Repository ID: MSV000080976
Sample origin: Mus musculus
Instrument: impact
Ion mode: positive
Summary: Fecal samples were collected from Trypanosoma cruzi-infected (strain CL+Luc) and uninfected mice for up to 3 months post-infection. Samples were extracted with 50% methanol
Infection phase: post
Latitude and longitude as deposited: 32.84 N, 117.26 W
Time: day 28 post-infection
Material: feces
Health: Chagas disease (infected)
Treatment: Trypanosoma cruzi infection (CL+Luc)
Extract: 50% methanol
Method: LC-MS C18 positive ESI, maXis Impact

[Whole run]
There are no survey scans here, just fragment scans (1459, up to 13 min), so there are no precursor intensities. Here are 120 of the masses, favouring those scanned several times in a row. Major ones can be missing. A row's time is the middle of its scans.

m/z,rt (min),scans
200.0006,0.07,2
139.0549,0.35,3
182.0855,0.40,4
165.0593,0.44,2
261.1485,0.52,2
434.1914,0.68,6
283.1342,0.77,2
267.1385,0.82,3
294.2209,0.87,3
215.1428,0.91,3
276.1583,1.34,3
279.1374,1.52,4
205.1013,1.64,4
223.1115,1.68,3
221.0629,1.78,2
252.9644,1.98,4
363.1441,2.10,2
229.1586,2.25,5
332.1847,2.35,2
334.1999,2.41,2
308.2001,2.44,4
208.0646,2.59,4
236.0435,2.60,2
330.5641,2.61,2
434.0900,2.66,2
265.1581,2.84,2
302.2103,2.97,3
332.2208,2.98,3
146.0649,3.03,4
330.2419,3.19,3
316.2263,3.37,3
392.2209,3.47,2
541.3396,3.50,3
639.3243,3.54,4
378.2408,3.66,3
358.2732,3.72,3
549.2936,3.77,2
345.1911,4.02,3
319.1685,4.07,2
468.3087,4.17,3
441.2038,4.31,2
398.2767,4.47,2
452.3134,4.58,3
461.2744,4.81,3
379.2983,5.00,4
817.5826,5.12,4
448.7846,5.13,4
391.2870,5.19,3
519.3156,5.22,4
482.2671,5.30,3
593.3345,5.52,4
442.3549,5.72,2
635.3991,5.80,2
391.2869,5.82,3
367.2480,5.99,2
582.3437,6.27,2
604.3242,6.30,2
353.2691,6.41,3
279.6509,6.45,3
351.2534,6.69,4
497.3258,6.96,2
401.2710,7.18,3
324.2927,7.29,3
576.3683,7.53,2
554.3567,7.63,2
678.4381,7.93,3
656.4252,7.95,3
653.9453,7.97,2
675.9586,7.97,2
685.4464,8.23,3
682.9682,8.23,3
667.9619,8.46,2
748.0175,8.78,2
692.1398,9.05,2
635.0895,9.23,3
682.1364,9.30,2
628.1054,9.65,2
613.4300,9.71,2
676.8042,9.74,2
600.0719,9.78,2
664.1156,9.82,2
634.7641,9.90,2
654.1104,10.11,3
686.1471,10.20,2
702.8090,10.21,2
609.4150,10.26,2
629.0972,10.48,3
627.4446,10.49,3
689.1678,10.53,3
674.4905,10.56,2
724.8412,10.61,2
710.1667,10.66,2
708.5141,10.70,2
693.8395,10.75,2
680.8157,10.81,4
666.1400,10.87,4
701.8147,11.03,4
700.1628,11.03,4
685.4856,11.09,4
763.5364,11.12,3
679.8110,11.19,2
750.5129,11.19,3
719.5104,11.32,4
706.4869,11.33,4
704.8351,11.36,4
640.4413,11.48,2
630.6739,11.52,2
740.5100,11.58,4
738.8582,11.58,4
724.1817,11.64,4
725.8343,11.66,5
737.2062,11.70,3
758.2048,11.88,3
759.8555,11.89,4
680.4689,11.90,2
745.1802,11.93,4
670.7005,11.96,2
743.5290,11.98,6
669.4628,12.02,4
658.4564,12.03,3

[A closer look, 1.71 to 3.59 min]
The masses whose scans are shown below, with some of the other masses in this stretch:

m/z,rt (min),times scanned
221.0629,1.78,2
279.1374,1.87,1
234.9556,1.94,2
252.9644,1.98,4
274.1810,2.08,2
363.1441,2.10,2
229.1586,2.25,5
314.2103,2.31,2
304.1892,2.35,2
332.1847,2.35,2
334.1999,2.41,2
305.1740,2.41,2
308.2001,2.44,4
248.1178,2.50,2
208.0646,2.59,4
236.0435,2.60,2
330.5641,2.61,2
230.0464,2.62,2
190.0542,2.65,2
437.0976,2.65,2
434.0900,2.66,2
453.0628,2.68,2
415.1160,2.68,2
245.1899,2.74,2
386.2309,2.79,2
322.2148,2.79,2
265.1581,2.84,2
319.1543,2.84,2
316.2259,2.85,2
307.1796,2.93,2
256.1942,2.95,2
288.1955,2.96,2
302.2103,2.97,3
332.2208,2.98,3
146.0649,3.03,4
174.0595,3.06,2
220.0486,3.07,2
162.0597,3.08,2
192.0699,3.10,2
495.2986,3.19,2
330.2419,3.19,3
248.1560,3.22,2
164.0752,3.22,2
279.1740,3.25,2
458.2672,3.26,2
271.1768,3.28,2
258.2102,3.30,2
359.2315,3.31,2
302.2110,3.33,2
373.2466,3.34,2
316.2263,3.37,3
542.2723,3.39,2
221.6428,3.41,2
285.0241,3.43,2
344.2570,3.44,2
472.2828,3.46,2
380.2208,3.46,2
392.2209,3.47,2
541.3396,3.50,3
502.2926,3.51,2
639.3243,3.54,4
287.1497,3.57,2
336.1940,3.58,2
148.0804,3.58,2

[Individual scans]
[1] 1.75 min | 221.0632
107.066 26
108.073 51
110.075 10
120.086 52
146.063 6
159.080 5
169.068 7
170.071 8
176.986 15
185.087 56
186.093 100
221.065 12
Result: Ion formula probably C9H15Cl2N2+.
Fragment ions:
- 185.087: C9H14ClN2+ (loss of HCl)

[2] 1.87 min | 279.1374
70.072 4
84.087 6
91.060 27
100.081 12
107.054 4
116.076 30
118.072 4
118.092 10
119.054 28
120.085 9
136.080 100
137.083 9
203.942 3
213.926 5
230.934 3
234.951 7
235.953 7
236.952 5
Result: Ion formula probably C14H19N2O4+. A better scan would help confirm this. Some main peaks are unassigned, so the spectrum may be mixed.

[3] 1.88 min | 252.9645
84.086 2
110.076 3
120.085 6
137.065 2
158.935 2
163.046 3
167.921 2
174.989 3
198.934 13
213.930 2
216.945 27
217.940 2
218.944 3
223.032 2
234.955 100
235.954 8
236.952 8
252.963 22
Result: Likely inorganic or metal-containing ion.

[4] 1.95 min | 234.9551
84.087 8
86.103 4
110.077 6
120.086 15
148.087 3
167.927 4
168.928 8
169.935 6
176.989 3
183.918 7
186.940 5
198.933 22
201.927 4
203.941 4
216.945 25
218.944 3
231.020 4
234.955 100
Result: Likely inorganic or metal-containing ion.

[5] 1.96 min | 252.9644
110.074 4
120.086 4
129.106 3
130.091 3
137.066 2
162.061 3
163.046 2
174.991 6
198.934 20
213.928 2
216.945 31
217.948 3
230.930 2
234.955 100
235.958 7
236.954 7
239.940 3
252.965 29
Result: Likely inorganic or metal-containing ion.

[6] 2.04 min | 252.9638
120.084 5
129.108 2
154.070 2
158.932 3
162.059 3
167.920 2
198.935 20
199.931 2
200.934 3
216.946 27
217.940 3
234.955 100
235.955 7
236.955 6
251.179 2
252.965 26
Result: Likely inorganic or metal-containing ion.

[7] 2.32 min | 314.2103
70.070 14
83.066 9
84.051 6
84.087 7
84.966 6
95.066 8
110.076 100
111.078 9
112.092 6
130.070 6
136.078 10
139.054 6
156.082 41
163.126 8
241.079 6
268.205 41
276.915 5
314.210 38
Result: The ion is C15H28N3O4+. A better scan would help confirm this.

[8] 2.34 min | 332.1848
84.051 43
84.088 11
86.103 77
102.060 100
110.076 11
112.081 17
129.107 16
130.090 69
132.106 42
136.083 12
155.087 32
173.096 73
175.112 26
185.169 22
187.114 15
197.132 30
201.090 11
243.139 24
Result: Ion C14H26N3O6+, likely [M+H]+ of C14H25N3O6; structure open. Some main peaks are unassigned, so the spectrum may be mixed.

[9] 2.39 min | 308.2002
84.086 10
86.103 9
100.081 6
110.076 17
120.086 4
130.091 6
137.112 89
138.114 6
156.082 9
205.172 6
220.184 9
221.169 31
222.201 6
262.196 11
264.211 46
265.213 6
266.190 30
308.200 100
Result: Ion formula probably C16H26N3O3+. A better scan would help confirm this.

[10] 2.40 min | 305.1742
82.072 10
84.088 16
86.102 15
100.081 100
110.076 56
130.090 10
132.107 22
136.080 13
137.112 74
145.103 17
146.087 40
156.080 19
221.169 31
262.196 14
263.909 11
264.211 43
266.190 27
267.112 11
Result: Ion formula probably C13H25N2O6+. A better scan would help confirm this. Some main peaks are unassigned, so the spectrum may be mixed.

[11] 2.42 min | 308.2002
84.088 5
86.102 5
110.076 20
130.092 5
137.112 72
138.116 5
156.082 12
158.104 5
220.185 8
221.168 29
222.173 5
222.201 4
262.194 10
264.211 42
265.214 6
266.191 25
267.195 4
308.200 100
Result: Ion formula probably C16H26N3O3+. A better scan would help confirm this.

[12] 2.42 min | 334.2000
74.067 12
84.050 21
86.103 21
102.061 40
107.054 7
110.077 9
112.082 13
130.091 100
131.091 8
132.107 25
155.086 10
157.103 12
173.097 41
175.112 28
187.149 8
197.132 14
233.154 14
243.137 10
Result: Candidate ion formulas, none certain: C16H33NO2PS+, score 0.09. Precursor loses C3H9NO2 to 243.137. Small ions: 157.103 C12H13+.

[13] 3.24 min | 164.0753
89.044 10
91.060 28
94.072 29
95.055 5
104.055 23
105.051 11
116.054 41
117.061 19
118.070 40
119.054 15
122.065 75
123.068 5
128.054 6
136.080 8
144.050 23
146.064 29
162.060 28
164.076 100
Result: Candidate ion formulas, none certain: C6H14NO2S+, score 0.81. If right, neutral C6H13NO2S, [M+H]+. Under C6H14NO2S+: assigned ions: 146.064 C6H12NOS+, 136.080 C5H14NOS+, 128.054 C6H10NS+, 122.065 C4H12NOS+, 119.054 C5H11OS+, 118.070 C5H12NS+, 116.054 C5H10NS+, 104.055 C4H10NS+. Precursor loses H2O to 146.064, C2H2O to 122.065, CH2O2 to 118.070, C2H4O2 to 104.055.

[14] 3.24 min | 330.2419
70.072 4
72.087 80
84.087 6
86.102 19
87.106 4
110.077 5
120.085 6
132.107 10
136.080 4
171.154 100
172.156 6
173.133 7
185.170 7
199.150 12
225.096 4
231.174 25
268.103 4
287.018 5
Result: Ion formula probably C16H32N3O4+. Some main peaks are unassigned, so the spectrum may be mixed.

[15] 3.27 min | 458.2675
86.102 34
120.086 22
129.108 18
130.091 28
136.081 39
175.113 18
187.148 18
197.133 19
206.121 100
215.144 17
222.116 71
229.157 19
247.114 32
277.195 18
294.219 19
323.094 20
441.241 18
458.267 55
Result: Ion C25H36N3O5+, likely [M+H]+ of C25H35N3O5; structure open. A better scan would help confirm this.
Fragment ions:
- 175.113: C12H15O+
- 187.148: C14H19+
- 197.133: C15H17+
- 215.144: C15H19O+
- 229.157: C11H21N2O3+
- 247.114: C18H15O+
- 294.219: C16H28N3O2+
- 441.241: C25H33N2O5+ (loss of NH3)
- 458.267: C25H36N3O5+ (precursor)

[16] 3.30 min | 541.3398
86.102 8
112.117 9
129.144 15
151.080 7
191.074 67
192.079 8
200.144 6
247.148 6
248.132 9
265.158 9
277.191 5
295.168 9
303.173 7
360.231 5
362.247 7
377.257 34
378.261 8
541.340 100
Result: Ion C30H45N4O5+, likely [M+H]+ of C30H44N4O5; structure open.
Fragment ions:
- 200.144: C14H18N+
- 303.173: C17H23N2O3+
- 360.231: C20H30N3O3+
- 377.257: C20H33N4O3+
- 541.340: C30H45N4O5+ (precursor)

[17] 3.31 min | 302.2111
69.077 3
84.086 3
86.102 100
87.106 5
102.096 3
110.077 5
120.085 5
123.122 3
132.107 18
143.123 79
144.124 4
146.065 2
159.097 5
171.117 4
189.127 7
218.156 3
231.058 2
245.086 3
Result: Ion formula probably C14H28N3O4+. Some main peaks are unassigned, so the spectrum may be mixed.

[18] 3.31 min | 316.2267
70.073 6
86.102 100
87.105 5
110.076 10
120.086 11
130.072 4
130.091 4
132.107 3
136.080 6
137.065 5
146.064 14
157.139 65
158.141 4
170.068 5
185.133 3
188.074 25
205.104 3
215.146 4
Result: Ion formula probably C15H30N3O4+. A better scan would help confirm this. Some main peaks are unassigned, so the spectrum may be mixed.

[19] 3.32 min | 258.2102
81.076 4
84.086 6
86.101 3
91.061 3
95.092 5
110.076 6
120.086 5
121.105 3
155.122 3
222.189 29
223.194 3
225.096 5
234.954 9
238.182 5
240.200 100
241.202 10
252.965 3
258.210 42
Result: Ion formula probably C14H28NO3+. A better scan would help confirm this.

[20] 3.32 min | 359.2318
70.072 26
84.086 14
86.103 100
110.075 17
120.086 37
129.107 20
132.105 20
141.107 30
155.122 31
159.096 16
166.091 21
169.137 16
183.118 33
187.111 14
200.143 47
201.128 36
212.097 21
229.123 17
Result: Ion formula probably C16H31N4O5+. A better scan would help confirm this. Some main peaks are unassigned, so the spectrum may be mixed.

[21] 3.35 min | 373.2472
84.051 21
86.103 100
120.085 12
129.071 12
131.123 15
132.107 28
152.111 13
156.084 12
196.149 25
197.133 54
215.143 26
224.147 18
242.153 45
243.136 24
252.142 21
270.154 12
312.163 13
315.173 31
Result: Ion C17H33N4O5+, likely [M+H]+ of C17H32N4O5; structure open. Some main peaks are unassigned, so the spectrum may be mixed.

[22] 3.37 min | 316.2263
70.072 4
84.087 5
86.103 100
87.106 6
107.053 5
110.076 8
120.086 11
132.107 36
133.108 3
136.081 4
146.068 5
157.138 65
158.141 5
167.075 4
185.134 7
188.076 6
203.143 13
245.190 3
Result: Ion C15H30N3O4+, likely [M+H]+ of C15H29N3O4; structure open. Some main peaks are unassigned, so the spectrum may be mixed.

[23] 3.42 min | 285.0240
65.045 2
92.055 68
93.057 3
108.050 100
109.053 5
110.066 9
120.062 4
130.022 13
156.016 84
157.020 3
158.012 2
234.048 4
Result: Likely Sulfachloropyridazine, Nc1ccc(S(=O)(=O)Nc2ccc(Cl)nn2)cc1 (C10H9ClN4O2S, [M+H]+). Some main peaks are unassigned, so the spectrum may be mixed.

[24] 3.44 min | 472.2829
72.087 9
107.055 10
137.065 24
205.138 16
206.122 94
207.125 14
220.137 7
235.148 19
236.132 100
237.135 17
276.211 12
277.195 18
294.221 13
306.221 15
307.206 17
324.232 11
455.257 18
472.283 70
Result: Ion formula probably C26H38N3O5+.
Structure candidates for C26H37N3O5 [M+H]+, most likely first:
- 0.07 COc1cc(CCC(=O)NCCCN(CCCCN)C(=O)CCc2ccc(O)cc2)ccc1O (in silico)
- 0.03 COc1cc(CCC(=O)NCCCCNCCCNC(=O)CCc2ccc(O)cc2)ccc1O (in silico)
- 0.90 not listed
Fragment ions:
- 235.148: C18H19+
- 455.257: C26H35N2O5+ (loss of NH3)
- 472.283: C26H38N3O5+ (precursor)

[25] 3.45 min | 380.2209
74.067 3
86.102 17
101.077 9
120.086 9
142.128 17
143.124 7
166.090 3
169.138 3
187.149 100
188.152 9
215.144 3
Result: Ion C19H30N3O5+, likely [M+H]+ of C19H29N3O5; structure open. Class: Polypeptides.
Structure candidates for C19H29N3O5 [M+H]+, most likely first:
- 0.12 Thr-Leu-Phe, CC(C)CC(NC(=O)C(N)C(C)O)C(=O)NC(Cc1ccccc1)C(=O)O
- 0.11 Thr-Ile-Phe, CCC(C)C(NC(=O)C(N)C(C)O)C(=O)NC(Cc1ccccc1)C(=O)O
- 0.77 not listed
Fragment ions:
- 187.149: C14H19+

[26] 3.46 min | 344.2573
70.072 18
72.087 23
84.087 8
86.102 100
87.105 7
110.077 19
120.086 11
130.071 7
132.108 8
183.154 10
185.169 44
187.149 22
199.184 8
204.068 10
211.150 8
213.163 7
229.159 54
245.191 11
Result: Ion formula probably C17H34N3O4+. A better scan would help confirm this. Some main peaks are unassigned, so the spectrum may be mixed.

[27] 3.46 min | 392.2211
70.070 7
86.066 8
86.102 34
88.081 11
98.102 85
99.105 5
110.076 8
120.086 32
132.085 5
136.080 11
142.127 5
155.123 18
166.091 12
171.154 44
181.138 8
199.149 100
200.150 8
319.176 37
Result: Ion formula probably C20H30N3O5+. A better scan would help confirm this. Some main peaks are unassigned, so the spectrum may be mixed.

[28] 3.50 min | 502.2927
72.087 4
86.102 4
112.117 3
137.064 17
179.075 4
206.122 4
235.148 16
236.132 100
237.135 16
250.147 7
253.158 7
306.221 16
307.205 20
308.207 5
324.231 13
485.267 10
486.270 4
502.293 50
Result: Ion formula probably C27H40N3O6+.
Structure candidates for C27H39N3O6 [M+H]+, most likely first:
- 0.09 COc1cc(CCC(=O)NCCCN(CCCCN)C(=O)CCc2ccc(O)c(OC)c2)ccc1O (in silico)
- 0.04 COc1cc(CCC(=O)NCCCCNCCCNC(=O)CCc2ccc(O)c(OC)c2)ccc1O (in silico)
- 0.87 not listed
Fragment ions:
- 250.147: C14H20NO3+
- 324.231: C17H30N3O3+
- 485.267: C27H37N2O6+ (loss of NH3)
- 502.293: C27H40N3O6+ (precursor)

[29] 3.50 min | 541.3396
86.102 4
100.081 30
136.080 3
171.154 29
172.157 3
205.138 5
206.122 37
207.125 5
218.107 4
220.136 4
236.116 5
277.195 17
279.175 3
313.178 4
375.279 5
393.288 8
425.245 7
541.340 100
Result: Ion formula probably C30H45N4O5+. A better scan would help confirm this.

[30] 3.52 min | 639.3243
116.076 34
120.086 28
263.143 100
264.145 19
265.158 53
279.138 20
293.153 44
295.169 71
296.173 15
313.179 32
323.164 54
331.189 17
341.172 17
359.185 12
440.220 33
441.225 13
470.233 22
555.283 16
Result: Ion formula probably C30H47N4O11+.
Structure candidates for C30H46N4O11 [M+H]+, most likely first:
- 0.14 CC(C)CC(NC(=O)C(NCC(=O)C(O)C(O)C(O)CO)C(C)O)C(=O)NC(Cc1ccccc1)C(=O)N1CCCC1C(=O)O (in silico)
- 0.86 not listed
Fragment ions:
- 331.189: C15H27N2O6+
- 341.172: C16H25N2O6+

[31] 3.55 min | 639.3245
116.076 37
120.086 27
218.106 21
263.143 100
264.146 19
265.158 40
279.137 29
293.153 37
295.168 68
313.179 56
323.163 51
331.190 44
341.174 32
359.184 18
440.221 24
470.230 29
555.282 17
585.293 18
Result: Ion formula probably C30H47N4O11+.
Structure candidates for C30H46N4O11 [M+H]+, most likely first:
- 0.14 CC(C)CC(NC(=O)C(NCC(=O)C(O)C(O)C(O)CO)C(C)O)C(=O)NC(Cc1ccccc1)C(=O)N1CCCC1C(=O)O (in silico)
- 0.86 not listed
Fragment ions:
- 265.158: C14H21N2O3+
- 585.293: C30H41N4O8+ (loss of 3 H2O)

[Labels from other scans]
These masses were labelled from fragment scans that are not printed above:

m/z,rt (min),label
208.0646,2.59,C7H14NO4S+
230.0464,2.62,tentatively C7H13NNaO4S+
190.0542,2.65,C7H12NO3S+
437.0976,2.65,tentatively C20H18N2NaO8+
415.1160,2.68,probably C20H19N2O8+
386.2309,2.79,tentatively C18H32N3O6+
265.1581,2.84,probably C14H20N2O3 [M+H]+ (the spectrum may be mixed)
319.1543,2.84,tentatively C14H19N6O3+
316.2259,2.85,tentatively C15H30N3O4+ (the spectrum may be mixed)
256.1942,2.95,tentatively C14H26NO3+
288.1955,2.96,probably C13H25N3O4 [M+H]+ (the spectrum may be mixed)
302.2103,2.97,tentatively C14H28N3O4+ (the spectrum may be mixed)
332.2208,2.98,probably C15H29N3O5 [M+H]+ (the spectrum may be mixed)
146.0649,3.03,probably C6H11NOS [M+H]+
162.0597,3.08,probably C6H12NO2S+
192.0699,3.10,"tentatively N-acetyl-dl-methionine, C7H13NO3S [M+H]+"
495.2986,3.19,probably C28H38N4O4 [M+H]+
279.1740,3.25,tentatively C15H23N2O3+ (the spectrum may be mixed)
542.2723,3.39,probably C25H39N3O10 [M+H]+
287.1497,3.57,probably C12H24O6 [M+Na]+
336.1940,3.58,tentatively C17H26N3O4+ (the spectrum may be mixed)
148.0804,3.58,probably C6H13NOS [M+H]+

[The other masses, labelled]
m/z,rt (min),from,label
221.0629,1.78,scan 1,tentatively C9H15Cl2N2+
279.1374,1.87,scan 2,tentatively C14H19N2O4+ (the spectrum may be mixed)
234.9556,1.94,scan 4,probably an inorganic or metal-containing ion
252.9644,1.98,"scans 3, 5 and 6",probably an inorganic or metal-containing ion
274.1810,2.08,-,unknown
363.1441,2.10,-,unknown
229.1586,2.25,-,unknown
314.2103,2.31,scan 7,probably C15H28N3O4+
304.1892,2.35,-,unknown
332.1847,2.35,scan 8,probably C14H25N3O6 [M+H]+ (the spectrum may be mixed)
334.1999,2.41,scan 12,unknown
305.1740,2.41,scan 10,tentatively C13H25N2O6+ (the spectrum may be mixed)
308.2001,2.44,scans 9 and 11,tentatively C16H26N3O3+
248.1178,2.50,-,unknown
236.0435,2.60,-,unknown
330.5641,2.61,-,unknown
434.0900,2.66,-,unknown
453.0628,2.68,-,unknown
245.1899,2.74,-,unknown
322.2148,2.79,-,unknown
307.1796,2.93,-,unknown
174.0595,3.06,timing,probably [M+H-H2O]+ of the molecule that gives 192.0699 (tentatively N-acetyl-dl-methionine)
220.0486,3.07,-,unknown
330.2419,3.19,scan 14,tentatively C16H32N3O4+ (the spectrum may be mixed)
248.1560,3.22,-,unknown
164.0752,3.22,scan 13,unknown
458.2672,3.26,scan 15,probably C25H35N3O5 [M+H]+
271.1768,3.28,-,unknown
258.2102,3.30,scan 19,tentatively C14H28NO3+
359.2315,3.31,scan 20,tentatively C16H31N4O5+ (the spectrum may be mixed)
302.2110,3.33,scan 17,tentatively C14H28N3O4+ (the spectrum may be mixed)
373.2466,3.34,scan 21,probably C17H32N4O5 [M+H]+ (the spectrum may be mixed)
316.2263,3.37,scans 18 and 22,probably C15H29N3O4 [M+H]+ (the spectrum may be mixed)
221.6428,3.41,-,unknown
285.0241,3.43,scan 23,"likely Sulfachloropyridazine, C10H9ClN4O2S [M+H]+ (the spectrum may be mixed), often an added standard"
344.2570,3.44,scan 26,tentatively C17H34N3O4+ (the spectrum may be mixed)
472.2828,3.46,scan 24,tentatively C26H38N3O5+
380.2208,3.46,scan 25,probably C19H29N3O5 [M+H]+
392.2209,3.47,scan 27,tentatively C20H30N3O5+ (the spectrum may be mixed)
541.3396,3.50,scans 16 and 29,probably C30H44N4O5 [M+H]+
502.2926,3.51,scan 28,tentatively C27H40N3O6+
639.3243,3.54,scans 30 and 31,tentatively C30H47N4O11+

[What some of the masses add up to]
- At 3.10 min, 2 masses probably come from one molecule, tentatively N-acetyl-dl-methionine (C7H13NO3S): 192.0699 [M+H]+ and 174.0595 [M+H-H2O]+.